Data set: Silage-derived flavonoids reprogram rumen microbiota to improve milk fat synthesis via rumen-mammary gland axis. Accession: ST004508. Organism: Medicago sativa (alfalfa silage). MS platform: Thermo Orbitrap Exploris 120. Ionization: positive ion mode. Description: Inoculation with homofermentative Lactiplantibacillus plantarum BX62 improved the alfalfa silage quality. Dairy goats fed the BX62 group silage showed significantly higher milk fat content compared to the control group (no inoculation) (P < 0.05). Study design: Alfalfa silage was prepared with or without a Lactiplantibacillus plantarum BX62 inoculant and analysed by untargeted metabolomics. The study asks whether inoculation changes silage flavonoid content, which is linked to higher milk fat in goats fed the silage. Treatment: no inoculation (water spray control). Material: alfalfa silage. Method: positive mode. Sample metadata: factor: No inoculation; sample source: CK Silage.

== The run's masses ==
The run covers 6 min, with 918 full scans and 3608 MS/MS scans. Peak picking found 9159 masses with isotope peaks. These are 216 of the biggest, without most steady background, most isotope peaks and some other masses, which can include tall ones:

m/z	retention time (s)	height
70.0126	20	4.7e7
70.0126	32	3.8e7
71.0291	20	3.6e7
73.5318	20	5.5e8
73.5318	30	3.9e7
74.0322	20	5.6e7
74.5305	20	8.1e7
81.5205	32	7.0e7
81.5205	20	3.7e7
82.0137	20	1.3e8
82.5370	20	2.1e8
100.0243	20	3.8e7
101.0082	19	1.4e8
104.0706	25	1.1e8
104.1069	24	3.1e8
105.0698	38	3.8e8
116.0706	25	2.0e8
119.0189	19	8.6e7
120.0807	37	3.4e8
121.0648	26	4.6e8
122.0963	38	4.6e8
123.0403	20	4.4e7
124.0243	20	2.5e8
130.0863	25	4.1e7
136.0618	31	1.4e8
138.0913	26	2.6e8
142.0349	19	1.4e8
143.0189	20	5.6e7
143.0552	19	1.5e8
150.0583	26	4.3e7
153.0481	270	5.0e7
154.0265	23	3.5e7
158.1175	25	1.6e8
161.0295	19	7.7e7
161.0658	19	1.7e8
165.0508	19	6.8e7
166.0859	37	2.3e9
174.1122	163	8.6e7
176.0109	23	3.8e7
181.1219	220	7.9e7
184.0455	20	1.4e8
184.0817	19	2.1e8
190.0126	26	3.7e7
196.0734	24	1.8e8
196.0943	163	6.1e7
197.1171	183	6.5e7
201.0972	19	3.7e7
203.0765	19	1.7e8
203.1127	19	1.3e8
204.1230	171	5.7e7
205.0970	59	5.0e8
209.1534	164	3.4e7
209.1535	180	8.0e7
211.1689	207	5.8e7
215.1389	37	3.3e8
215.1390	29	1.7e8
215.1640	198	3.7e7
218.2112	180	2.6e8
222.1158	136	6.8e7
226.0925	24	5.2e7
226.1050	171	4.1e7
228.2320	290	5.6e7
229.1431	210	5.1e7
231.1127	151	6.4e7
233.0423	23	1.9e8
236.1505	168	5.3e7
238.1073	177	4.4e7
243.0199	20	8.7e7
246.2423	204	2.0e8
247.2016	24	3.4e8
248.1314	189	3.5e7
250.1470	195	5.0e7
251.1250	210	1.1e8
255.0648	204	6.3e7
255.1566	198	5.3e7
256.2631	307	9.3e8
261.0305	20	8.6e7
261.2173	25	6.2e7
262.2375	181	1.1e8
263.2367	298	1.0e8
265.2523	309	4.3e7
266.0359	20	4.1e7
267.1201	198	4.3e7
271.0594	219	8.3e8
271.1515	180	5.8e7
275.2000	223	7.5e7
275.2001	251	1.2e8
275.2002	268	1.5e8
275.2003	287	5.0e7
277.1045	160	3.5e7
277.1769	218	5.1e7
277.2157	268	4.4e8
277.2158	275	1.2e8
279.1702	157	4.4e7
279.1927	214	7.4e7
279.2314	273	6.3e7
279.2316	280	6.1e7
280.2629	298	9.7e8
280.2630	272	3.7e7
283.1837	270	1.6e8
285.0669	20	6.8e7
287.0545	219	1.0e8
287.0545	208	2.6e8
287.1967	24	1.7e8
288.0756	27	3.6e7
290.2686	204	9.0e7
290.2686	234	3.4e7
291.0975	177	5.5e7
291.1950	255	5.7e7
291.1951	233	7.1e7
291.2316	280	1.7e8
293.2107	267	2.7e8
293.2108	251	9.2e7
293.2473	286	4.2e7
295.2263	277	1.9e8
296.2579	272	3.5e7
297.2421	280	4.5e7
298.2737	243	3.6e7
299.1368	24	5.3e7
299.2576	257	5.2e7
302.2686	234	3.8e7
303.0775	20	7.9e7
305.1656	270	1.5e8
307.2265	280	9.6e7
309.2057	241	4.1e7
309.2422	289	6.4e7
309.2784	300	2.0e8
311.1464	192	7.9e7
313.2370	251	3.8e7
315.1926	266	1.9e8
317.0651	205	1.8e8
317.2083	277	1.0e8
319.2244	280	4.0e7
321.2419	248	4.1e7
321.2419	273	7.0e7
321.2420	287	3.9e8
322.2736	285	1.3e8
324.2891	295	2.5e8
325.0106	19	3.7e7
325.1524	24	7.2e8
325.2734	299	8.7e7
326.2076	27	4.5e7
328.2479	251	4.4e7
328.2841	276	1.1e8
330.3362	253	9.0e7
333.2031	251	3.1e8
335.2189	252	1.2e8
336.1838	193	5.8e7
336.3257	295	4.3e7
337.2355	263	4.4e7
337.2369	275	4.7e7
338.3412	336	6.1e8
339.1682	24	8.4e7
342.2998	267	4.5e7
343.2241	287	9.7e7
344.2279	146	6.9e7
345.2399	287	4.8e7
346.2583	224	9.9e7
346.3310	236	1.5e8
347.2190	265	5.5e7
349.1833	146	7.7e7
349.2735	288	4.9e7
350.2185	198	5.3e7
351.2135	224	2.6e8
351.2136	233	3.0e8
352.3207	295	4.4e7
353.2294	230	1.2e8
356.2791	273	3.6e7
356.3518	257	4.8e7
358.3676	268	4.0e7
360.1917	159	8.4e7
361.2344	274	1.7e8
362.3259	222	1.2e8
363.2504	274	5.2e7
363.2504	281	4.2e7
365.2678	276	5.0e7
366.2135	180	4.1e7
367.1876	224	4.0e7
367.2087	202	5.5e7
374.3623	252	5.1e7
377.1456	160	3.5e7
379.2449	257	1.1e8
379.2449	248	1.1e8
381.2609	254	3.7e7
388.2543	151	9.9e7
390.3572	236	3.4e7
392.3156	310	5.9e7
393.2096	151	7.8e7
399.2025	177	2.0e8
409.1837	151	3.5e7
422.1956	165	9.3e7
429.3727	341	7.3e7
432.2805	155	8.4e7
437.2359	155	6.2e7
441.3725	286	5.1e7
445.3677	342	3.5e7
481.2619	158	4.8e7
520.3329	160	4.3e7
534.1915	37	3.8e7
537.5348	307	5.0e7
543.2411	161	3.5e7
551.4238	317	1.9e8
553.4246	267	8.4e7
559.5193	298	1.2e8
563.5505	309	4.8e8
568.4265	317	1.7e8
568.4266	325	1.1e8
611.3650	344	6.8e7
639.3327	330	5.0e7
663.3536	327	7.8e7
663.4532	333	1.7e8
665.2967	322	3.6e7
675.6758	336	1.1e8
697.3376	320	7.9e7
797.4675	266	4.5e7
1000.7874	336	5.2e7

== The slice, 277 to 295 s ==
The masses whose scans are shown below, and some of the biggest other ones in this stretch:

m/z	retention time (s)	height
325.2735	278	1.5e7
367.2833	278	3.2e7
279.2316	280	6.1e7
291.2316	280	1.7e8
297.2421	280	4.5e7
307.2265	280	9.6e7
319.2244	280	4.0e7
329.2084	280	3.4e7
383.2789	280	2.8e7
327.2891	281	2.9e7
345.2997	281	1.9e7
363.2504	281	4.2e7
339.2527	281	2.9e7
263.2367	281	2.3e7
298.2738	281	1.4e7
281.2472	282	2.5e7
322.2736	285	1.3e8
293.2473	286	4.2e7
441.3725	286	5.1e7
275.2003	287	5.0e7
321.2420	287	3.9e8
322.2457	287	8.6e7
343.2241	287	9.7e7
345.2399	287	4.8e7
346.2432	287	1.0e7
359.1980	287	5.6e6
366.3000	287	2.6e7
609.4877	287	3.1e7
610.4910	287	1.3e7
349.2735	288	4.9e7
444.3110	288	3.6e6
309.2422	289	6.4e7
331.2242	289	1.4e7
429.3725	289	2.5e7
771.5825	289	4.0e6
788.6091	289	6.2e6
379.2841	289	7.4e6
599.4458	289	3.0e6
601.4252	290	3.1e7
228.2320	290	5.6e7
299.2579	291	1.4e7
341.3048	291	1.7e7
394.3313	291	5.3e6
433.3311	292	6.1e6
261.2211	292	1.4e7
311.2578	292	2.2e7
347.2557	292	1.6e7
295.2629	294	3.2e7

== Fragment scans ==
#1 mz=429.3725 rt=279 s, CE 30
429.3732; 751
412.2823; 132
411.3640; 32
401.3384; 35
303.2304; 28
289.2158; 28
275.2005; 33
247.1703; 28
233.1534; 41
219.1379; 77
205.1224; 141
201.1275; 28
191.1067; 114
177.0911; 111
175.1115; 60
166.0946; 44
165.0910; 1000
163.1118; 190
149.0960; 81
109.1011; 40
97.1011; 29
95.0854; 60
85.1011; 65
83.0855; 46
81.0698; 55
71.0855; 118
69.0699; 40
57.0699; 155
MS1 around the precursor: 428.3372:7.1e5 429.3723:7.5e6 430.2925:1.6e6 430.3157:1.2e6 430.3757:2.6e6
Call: Composition C29H49O2+; not identified further. (p = 0.99). Likely class: Prenol lipids.
Peaks:
  429.3732 precursor
  233.1534 C15H21O2+ (loss of C14H28)
  219.1379 C14H19O2+
  205.1224 C13H17O2+
  191.1067 C12H15O2+
  177.0911 C11H13O2+
  175.1115 C12H15O+
  165.0910 C10H13O2+
  163.1118 C11H15O+
  149.0960 C10H13O+
  109.1011 C8H13+
  95.0854 C7H11+
  85.1011 C6H13+
  83.0855 C6H11+
  81.0698 C6H9+
  71.0855 C5H11+
  69.0699 C5H9+
  57.0699 C4H9+

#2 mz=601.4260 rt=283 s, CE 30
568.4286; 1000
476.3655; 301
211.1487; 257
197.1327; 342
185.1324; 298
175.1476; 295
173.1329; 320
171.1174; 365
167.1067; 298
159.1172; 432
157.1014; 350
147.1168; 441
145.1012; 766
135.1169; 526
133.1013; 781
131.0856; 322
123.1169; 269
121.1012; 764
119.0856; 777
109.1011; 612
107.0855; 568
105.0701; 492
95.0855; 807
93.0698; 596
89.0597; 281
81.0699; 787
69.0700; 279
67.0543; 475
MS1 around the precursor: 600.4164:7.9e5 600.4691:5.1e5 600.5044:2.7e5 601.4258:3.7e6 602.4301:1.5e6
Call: Composition C40H57O4+; not identified further. (p = 1.00).
Peaks:
  476.3655 C33H48O2+•
  211.1487 C16H19+
  197.1327 C15H17+
  185.1324 C14H17+
  175.1476 C13H19+
  173.1329 C13H17+
  171.1174 C13H15+
  167.1067 C10H15O2+
  159.1172 C12H15+
  157.1014 C12H13+
  147.1168 C11H15+
  145.1012 C11H13+
  135.1169 C10H15+
  133.1013 C10H13+
  131.0856 C10H11+
  123.1169 C9H15+
  121.1012 C9H13+
  119.0856 C9H11+
  109.1011 C8H13+
  107.0855 C8H11+
  105.0701 C8H9+
  95.0855 C7H11+
  93.0698 C7H9+
  81.0699 C6H9+
  69.0700 C5H9+
  67.0543 C5H7+

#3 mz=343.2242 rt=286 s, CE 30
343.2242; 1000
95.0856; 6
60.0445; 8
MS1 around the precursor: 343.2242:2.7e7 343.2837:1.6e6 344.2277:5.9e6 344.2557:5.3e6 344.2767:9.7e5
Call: Composition C20H32NaO3+; not identified further. Another ion of the same compound would help confirm this.

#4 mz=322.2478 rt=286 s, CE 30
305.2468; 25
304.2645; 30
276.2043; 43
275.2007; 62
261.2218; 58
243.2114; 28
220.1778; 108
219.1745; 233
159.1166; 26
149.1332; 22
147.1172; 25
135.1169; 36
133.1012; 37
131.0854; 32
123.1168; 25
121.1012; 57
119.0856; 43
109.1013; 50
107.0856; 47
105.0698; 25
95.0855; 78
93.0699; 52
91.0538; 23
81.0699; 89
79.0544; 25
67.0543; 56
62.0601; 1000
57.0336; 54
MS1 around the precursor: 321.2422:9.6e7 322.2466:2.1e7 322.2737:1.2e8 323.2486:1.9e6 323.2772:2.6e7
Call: Low-mass fragments fit 121.1012 C9H13+, 95.0855 C7H11+, 93.0699 C7H9+, 81.0699 C6H9+, 67.0543 C5H7+, 62.0601 C2H8NO+, 57.0336 C3H5O+. Ranked ion formulas (unconfirmed): C18H32N3O2+, score 0.12. The spectrum may be mixed.

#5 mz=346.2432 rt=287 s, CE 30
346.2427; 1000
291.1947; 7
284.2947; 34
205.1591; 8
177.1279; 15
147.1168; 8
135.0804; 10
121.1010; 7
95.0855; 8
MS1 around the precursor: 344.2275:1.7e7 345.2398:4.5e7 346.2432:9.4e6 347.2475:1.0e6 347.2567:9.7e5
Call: Low-mass fragments fit 135.0804 C9H11O+, 121.1010 C9H13+, 95.0855 C7H11+.

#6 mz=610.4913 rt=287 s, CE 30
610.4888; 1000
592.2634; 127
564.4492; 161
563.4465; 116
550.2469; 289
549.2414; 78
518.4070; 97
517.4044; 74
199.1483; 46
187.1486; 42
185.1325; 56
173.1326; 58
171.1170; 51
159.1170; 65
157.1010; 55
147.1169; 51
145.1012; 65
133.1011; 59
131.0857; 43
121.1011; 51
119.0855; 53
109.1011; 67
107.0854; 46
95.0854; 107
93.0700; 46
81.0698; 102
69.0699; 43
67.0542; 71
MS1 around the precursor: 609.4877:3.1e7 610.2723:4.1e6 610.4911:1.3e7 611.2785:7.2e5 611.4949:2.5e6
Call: Losses from the precursor: C2H6O to 564.4492. Low-mass fragments fit 173.1326 C13H17+, 171.1170 C13H15+, 159.1170 C12H15+, 157.1010 C12H13+, 147.1169 C11H15+, 145.1012 C11H13+, 133.1011 C10H13+, 131.0857 C10H11+, 121.1011 C9H13+, 119.0855 C9H11+, 109.1011 C8H13+, 107.0854 C8H11+, 95.0854 C7H11+, 93.0700 C7H9+, 81.0698 C6H9+, 69.0699 C5H9+, 67.0542 C5H7+.

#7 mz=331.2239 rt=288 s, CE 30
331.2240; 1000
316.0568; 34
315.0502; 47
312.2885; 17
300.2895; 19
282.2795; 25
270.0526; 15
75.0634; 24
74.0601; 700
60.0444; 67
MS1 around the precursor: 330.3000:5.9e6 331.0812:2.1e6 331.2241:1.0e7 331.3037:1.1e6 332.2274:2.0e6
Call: Composition C19H32NaO3+; not identified further. Another ion of the same compound would help confirm this.

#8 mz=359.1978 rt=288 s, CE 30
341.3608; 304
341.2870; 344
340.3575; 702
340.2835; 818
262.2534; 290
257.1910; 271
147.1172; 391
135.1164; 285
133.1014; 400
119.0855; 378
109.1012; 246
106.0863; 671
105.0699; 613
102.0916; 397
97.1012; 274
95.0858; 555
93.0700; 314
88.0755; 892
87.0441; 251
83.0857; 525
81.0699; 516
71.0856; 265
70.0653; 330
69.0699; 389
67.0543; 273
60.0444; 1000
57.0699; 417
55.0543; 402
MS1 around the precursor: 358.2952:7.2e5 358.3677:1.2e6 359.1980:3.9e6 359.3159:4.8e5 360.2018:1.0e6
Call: Comes out with scan 3, and together they fit one molecule, C20H32O3, as [M+Na]+ there and [M+K]+ here. From this scan alone: Low-mass fragments fit 147.1172 C11H15+, 135.1164 C10H15+, 133.1014 C10H13+, 119.0855 C9H11+, 109.1012 C8H13+, 106.0863 C4H12NO2+, 105.0699 C8H9+, 102.0916 C5H12NO+, 97.1012 C7H13+, 95.0858 C7H11+, 93.0700 C7H9+, 88.0755 C4H10NO+, 87.0441 C4H7O2+, 83.0857 C6H11+, 81.0699 C6H9+, 71.0856 C5H11+, 70.0653 C4H8N+, 69.0699 C5H9+, 67.0543 C5H7+, 60.0444 C2H6NO+, 57.0699 C4H9+, 55.0543 C4H7+. Often a marker: 70.0653 (proline immonium); isomers are possible.

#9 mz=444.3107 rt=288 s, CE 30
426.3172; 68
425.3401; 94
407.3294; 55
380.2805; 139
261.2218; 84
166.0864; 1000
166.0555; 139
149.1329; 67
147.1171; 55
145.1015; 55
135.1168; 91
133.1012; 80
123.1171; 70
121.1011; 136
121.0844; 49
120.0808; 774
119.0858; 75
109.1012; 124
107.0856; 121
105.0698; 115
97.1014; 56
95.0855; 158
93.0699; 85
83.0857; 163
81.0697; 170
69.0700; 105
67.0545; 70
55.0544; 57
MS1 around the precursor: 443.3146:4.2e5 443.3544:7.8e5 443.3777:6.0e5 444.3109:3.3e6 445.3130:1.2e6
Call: Likely the lipid FA 18:2 amide of tyrosine (C27H41NO4, [M+H]+). (p = 0.84).
Peaks:
  380.2805 C22H38NO4+ (loss of C5H4)
  261.2218 C18H29O+ (loss of C9H13NO3)
  166.0864 C9H12NO2+
  149.1329 C11H17+
  147.1171 C11H15+
  145.1015 C11H13+
  135.1168 C10H15+
  133.1012 C10H13+
  123.1171 C9H15+
  121.1011 C9H13+
  120.0808 C8H10N+
  119.0858 C9H11+
  109.1012 C8H13+
  107.0856 C8H11+
  105.0698 C8H9+
  97.1014 C7H13+
  95.0855 C7H11+
  93.0699 C7H9+
  83.0857 C6H11+
  81.0697 C6H9+
  69.0700 C5H9+
  67.0545 C5H7+
  55.0544 C4H7+

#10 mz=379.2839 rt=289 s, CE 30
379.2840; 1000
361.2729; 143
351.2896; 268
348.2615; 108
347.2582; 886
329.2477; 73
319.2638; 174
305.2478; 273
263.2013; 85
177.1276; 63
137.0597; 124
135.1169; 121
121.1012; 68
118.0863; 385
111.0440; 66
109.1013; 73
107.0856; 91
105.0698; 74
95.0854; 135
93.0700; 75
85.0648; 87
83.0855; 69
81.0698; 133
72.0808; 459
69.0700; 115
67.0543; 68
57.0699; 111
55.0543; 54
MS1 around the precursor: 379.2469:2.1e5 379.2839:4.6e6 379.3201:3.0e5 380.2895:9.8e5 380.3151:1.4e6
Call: Composition C23H39O4+; not identified further. This scan alone may not settle the call. (p = 0.97).
Peaks:
  379.2840 precursor
  361.2729 C23H37O3+ (loss of H2O)
  351.2896 C22H39O3+ (loss of CO)
  347.2582 C22H35O3+ (loss of CH4O)
  329.2477 C22H33O2+
  319.2638 C21H35O2+ (loss of C2H4O2)
  305.2478 C20H33O2+ (loss of C3H6O2)
  263.2013 C17H27O2+ (loss of C6H12O2)
  177.1276 C12H17O+
  137.0597 C8H9O2+
  135.1169 C10H15+
  121.1012 C9H13+
  111.0440 C6H7O2+
  109.1013 C8H13+
  107.0856 C8H11+
  105.0698 C8H9+
  95.0854 C7H11+
  93.0700 C7H9+
  85.0648 C5H9O+
  83.0855 C6H11+
  81.0698 C6H9+
  69.0700 C5H9+
  67.0543 C5H7+
  57.0699 C4H9+
  55.0543 C4H7+

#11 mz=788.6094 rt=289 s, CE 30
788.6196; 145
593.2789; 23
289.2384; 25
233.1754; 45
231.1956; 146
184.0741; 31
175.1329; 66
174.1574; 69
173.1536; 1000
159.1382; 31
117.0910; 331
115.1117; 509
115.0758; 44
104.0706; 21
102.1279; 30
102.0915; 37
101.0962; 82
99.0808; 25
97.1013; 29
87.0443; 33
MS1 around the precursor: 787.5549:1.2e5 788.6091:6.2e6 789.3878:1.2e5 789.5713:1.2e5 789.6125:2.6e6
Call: Likely formula C40H82O13 ([M+NH4]+, ion C40H86NO13+). (p = 0.87).
Peaks:
  233.1754 C12H25O4+
  231.1956 C13H27O3+
  175.1329 C9H19O3+
  173.1536 C10H21O2+
  117.0910 C6H13O2+
  115.1117 C7H15O+
  115.0758 C6H11O2+
  101.0962 C6H13O+
Chance of each structure for C40H82O13 [M+NH4]+:
  CCCCOCC(C)OCC(C)OCC(C)OCC(C)OCC(C)OCC(C)OCC(C)OCC(C)OCC(C)OCC(C)OCC(C)OCC(C)O: 0.49
  CCCCOC(C)COC(C)COC(C)COC(C)COC(C)COC(C)COC(C)COC(C)COC(C)COC(C)COC(C)COC(C)CO: 0.15
  none of these: 0.36

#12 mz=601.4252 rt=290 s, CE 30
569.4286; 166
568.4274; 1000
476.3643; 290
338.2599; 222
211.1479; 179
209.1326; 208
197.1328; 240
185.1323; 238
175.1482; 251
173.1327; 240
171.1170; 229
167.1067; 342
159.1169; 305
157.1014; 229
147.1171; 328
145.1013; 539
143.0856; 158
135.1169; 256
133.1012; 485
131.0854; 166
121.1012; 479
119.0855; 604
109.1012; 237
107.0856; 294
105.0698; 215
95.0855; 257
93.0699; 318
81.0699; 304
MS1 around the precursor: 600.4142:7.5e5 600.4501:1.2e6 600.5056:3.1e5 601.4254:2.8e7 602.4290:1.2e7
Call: Composition C40H57O4+; not identified further. (p = 1.00).
Peaks:
  476.3643 C33H48O2+•
  338.2599 C24H34O+•
  211.1479 C16H19+
  209.1326 C16H17+
  197.1328 C15H17+
  185.1323 C14H17+
  175.1482 C13H19+
  173.1327 C13H17+
  171.1170 C13H15+
  167.1067 C10H15O2+
  159.1169 C12H15+
  157.1014 C12H13+
  147.1171 C11H15+
  145.1013 C11H13+
  143.0856 C11H11+
  135.1169 C10H15+
  133.1012 C10H13+
  131.0854 C10H11+
  121.1012 C9H13+
  119.0855 C9H11+
  109.1012 C8H13+
  107.0856 C8H11+
  105.0698 C8H9+
  95.0855 C7H11+
  93.0699 C7H9+
  81.0699 C6H9+

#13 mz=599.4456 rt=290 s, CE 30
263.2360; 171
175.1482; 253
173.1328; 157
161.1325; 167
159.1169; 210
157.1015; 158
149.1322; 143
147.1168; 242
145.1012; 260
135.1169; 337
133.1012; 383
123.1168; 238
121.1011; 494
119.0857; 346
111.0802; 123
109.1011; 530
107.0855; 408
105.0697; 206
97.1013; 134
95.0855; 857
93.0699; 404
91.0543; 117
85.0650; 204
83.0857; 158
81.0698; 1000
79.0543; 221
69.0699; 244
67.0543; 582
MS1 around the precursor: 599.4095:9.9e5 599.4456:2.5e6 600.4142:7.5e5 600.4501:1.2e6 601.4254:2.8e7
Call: Ranked ion formulas (unconfirmed): C41H59O3+, score 0.82. Top candidate: [M+H]+ of C41H58O3. If C41H59O3+: fragments: 263.2360 C18H31O+, 175.1482 C13H19+, 173.1328 C13H17+, 161.1325 C12H17+, 159.1169 C12H15+, 157.1015 C12H13+, 149.1322 C11H17+, 147.1168 C11H15+, 145.1012 C11H13+, 135.1169 C10H15+, 133.1012 C10H13+, 123.1168 C9H15+, 121.1011 C9H13+, 119.0857 C9H11+, 111.0802 C7H11O+, 109.1011 C8H13+, 107.0855 C8H11+, 105.0697 C8H9+, 97.1013 C7H13+, 95.0855 C7H11+, 93.0699 C7H9+, 91.0543 C7H7+, 85.0650 C5H9O+, 83.0857 C6H11+, 81.0698 C6H9+, 79.0543 C6H7+, 69.0699 C5H9+, 67.0543 C5H7+.

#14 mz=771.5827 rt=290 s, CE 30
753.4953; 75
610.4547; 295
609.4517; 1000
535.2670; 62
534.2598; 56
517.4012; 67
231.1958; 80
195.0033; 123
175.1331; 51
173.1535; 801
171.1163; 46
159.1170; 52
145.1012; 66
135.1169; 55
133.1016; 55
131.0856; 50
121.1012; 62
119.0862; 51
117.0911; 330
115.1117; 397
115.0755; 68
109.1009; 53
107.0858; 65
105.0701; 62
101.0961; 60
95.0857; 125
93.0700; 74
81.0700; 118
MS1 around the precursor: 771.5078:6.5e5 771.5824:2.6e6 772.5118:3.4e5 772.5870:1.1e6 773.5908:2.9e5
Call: Elutes with scan 11, and the two masses fit one molecule, C40H82O13, as [M+NH4]+ there and [M+H]+ here. That would make the ion C40H83O13+.
Peaks:
  231.1958 C13H27O3+
  175.1331 C9H19O3+
  173.1535 C10H21O2+
  171.1163 C13H15+
  159.1170 C12H15+
  145.1012 C11H13+
  135.1169 C10H15+
  133.1016 C10H13+
  131.0856 C10H11+
  121.1012 C9H13+
  119.0862 C9H11+
  117.0911 C6H13O2+
  115.1117 C7H15O+
  115.0755 C6H11O2+
  109.1009 C8H13+
  107.0858 C8H11+
  105.0701 C8H9+
  101.0961 C6H13O+
  95.0857 C7H11+
  93.0700 C7H9+
  81.0700 C6H9+

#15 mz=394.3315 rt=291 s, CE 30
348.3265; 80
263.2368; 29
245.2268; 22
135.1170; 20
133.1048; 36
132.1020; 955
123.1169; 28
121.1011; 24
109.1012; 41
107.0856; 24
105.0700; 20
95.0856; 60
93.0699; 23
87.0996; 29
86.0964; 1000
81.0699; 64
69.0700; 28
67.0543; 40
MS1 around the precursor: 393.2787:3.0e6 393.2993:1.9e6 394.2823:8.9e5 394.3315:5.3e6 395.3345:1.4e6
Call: Tentatively the lipid FA 18:2 amide of leucine (C24H43NO3, [M+H]+). (p = 0.64).
Peaks:
  348.3265 C23H42NO+ (loss of CH2O2)
  132.1020 C6H14NO2+
  109.1012 C8H13+
  95.0856 C7H11+
  86.0964 C5H12N+
  81.0699 C6H9+

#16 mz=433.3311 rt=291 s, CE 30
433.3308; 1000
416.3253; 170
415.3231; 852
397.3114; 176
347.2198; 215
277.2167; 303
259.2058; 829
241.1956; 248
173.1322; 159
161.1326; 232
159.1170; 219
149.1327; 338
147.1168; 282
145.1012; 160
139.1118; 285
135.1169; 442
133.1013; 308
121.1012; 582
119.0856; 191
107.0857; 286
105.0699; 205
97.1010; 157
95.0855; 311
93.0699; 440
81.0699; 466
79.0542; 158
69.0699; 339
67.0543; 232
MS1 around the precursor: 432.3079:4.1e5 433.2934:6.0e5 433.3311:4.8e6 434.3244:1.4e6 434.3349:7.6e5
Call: Composition C27H45O4+; not identified further. (p = 0.95).
Peaks:
  433.3308 precursor
  397.3114 C27H41O2+ (loss of 2 H2O)
  277.2167 C18H29O2+ (loss of C9H16O2)
  259.2058 C18H27O+ (loss of C9H18O3)
  241.1956 C18H25+ (loss of C9H20O4)
  173.1322 C13H17+
  161.1326 C12H17+
  159.1170 C12H15+
  149.1327 C11H17+
  147.1168 C11H15+
  145.1012 C11H13+
  139.1118 C9H15O+
  135.1169 C10H15+
  133.1013 C10H13+
  121.1012 C9H13+
  119.0856 C9H11+
  107.0857 C8H11+
  105.0699 C8H9+
  97.1010 C7H13+
  95.0855 C7H11+
  93.0699 C7H9+
  81.0699 C6H9+
  79.0542 C6H7+
  69.0699 C5H9+
  67.0543 C5H7+

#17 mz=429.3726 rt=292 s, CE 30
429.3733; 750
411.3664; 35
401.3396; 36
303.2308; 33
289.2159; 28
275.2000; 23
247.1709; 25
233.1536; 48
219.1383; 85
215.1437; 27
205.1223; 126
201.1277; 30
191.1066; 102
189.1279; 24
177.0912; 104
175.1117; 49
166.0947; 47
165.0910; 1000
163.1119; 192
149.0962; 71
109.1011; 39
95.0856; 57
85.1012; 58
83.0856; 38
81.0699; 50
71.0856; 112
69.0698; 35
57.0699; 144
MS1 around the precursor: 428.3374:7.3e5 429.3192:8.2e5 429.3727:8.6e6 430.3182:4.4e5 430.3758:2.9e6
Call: Composition C29H49O2+; not identified further. (p = 0.99).
Peaks:
  429.3733 precursor
  233.1536 C15H21O2+ (loss of C14H28)
  219.1383 C14H19O2+
  205.1223 C13H17O2+
  191.1066 C12H15O2+
  177.0912 C11H13O2+
  175.1117 C12H15O+
  165.0910 C10H13O2+
  163.1119 C11H15O+
  149.0962 C10H13O+
  95.0856 C7H11+
  85.1012 C6H13+
  81.0699 C6H9+
  71.0856 C5H11+
  57.0699 C4H9+

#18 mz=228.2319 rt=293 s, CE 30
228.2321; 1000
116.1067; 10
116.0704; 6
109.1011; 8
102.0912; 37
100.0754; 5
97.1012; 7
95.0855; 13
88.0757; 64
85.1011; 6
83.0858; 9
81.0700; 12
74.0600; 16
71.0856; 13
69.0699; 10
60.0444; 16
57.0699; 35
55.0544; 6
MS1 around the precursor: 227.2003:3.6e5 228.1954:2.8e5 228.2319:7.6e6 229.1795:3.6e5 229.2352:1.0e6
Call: [M+H]+ of C14H29NO: Tetradecanamide, CCCCCCCCCCCCCC(N)=O, or an isomer much like it. (p = 0.92).
Peaks:
  228.2321 precursor
  116.1067 C6H14NO+ (loss of C8H16)
  109.1011 C8H13+
  102.0912 C5H12NO+ (loss of C9H18)
  100.0754 C5H10NO+ (loss of C9H20)
  97.1012 C7H13+ (loss of C7H17NO)
  95.0855 C7H11+
  88.0757 C4H10NO+ (loss of C10H20)
  85.1011 C6H13+ (loss of C8H17NO)
  83.0858 C6H11+ (loss of C8H19NO)
  81.0700 C6H9+
  74.0600 C3H8NO+ (loss of C11H22)
  71.0856 C5H11+ (loss of C9H19NO)
  69.0699 C5H9+ (loss of C9H21NO)
  60.0444 C2H6NO+ (loss of C12H24)
  57.0699 C4H9+ (loss of C10H21NO)
  55.0544 C4H7+ (loss of C10H23NO)

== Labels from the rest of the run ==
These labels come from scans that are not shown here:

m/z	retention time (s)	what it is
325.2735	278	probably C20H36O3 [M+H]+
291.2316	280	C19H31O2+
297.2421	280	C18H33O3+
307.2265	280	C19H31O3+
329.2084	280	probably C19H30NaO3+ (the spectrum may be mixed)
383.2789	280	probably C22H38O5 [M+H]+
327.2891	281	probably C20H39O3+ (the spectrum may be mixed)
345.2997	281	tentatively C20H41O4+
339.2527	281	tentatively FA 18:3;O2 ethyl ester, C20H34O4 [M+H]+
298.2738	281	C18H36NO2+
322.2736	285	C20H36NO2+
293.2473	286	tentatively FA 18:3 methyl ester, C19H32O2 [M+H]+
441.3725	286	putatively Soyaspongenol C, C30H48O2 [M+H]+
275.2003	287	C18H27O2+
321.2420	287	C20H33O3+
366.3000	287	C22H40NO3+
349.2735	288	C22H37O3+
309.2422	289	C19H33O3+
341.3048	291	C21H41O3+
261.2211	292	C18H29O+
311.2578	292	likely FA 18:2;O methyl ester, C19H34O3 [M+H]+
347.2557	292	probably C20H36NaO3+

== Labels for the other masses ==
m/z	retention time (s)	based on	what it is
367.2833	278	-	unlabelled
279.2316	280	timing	probably [M+H-H2O]+ of the molecule that gives 297.2421 (C18H32O3)
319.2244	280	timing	probably [M+Na]+ of the molecule that gives 297.2421 (C18H32O3)
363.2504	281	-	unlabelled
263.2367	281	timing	probably [M+H-H2O]+ of the molecule that gives 298.2738 (C18H32O2)
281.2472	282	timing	probably [M+H]+ of the molecule that gives 298.2738 (C18H32O2)
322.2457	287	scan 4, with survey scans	probably an isotope peak of 321.2420
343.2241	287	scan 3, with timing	probably [M+Na]+ of the molecule that gives 321.2420 (C20H32O3)
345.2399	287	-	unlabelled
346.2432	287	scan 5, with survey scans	probably an isotope peak of 345.2399
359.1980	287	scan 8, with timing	probably [M+K]+ of the molecule that gives 321.2420 (C20H32O3)
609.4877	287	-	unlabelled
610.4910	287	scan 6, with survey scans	probably an isotope peak of 609.4877
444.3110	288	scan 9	likely FA 18:2 amide of tyrosine, C27H41NO4 [M+H]+
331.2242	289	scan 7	probably C19H32NaO3+
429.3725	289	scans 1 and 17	C29H49O2+
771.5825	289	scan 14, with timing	probably [M+H]+ of the molecule that gives 788.6091 (C40H82O13)
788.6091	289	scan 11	probably C40H82O13 [M+NH4]+
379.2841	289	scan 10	probably C23H39O4+
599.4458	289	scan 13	unlabelled
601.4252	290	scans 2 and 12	C40H57O4+
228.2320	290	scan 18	Tetradecanamide or an isomer, C14H29NO [M+H]+, usually a lab contaminant
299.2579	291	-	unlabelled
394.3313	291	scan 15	tentatively FA 18:2 amide of leucine, C24H43NO3 [M+H]+
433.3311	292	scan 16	C27H45O4+
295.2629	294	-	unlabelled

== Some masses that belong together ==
- At 280 s, 3 masses probably come from one molecule, C18H32O3: 297.2421 [M+H]+, 319.2244 [M+Na]+ and 279.2316 [M+H-H2O]+.
- At 281 s, 3 masses probably come from one molecule, C18H32O2: 298.2738 [M+NH4]+, 281.2472 [M+H]+ and 263.2367 [M+H-H2O]+.
- At 287 s, 3 masses probably come from one molecule, C20H32O3: 321.2420 [M+H]+, 343.2241 [M+Na]+ and 359.1980 [M+K]+.
- At 289 s, 2 masses probably come from one molecule, C40H82O13: 788.6091 [M+NH4]+ and 771.5825 [M+H]+.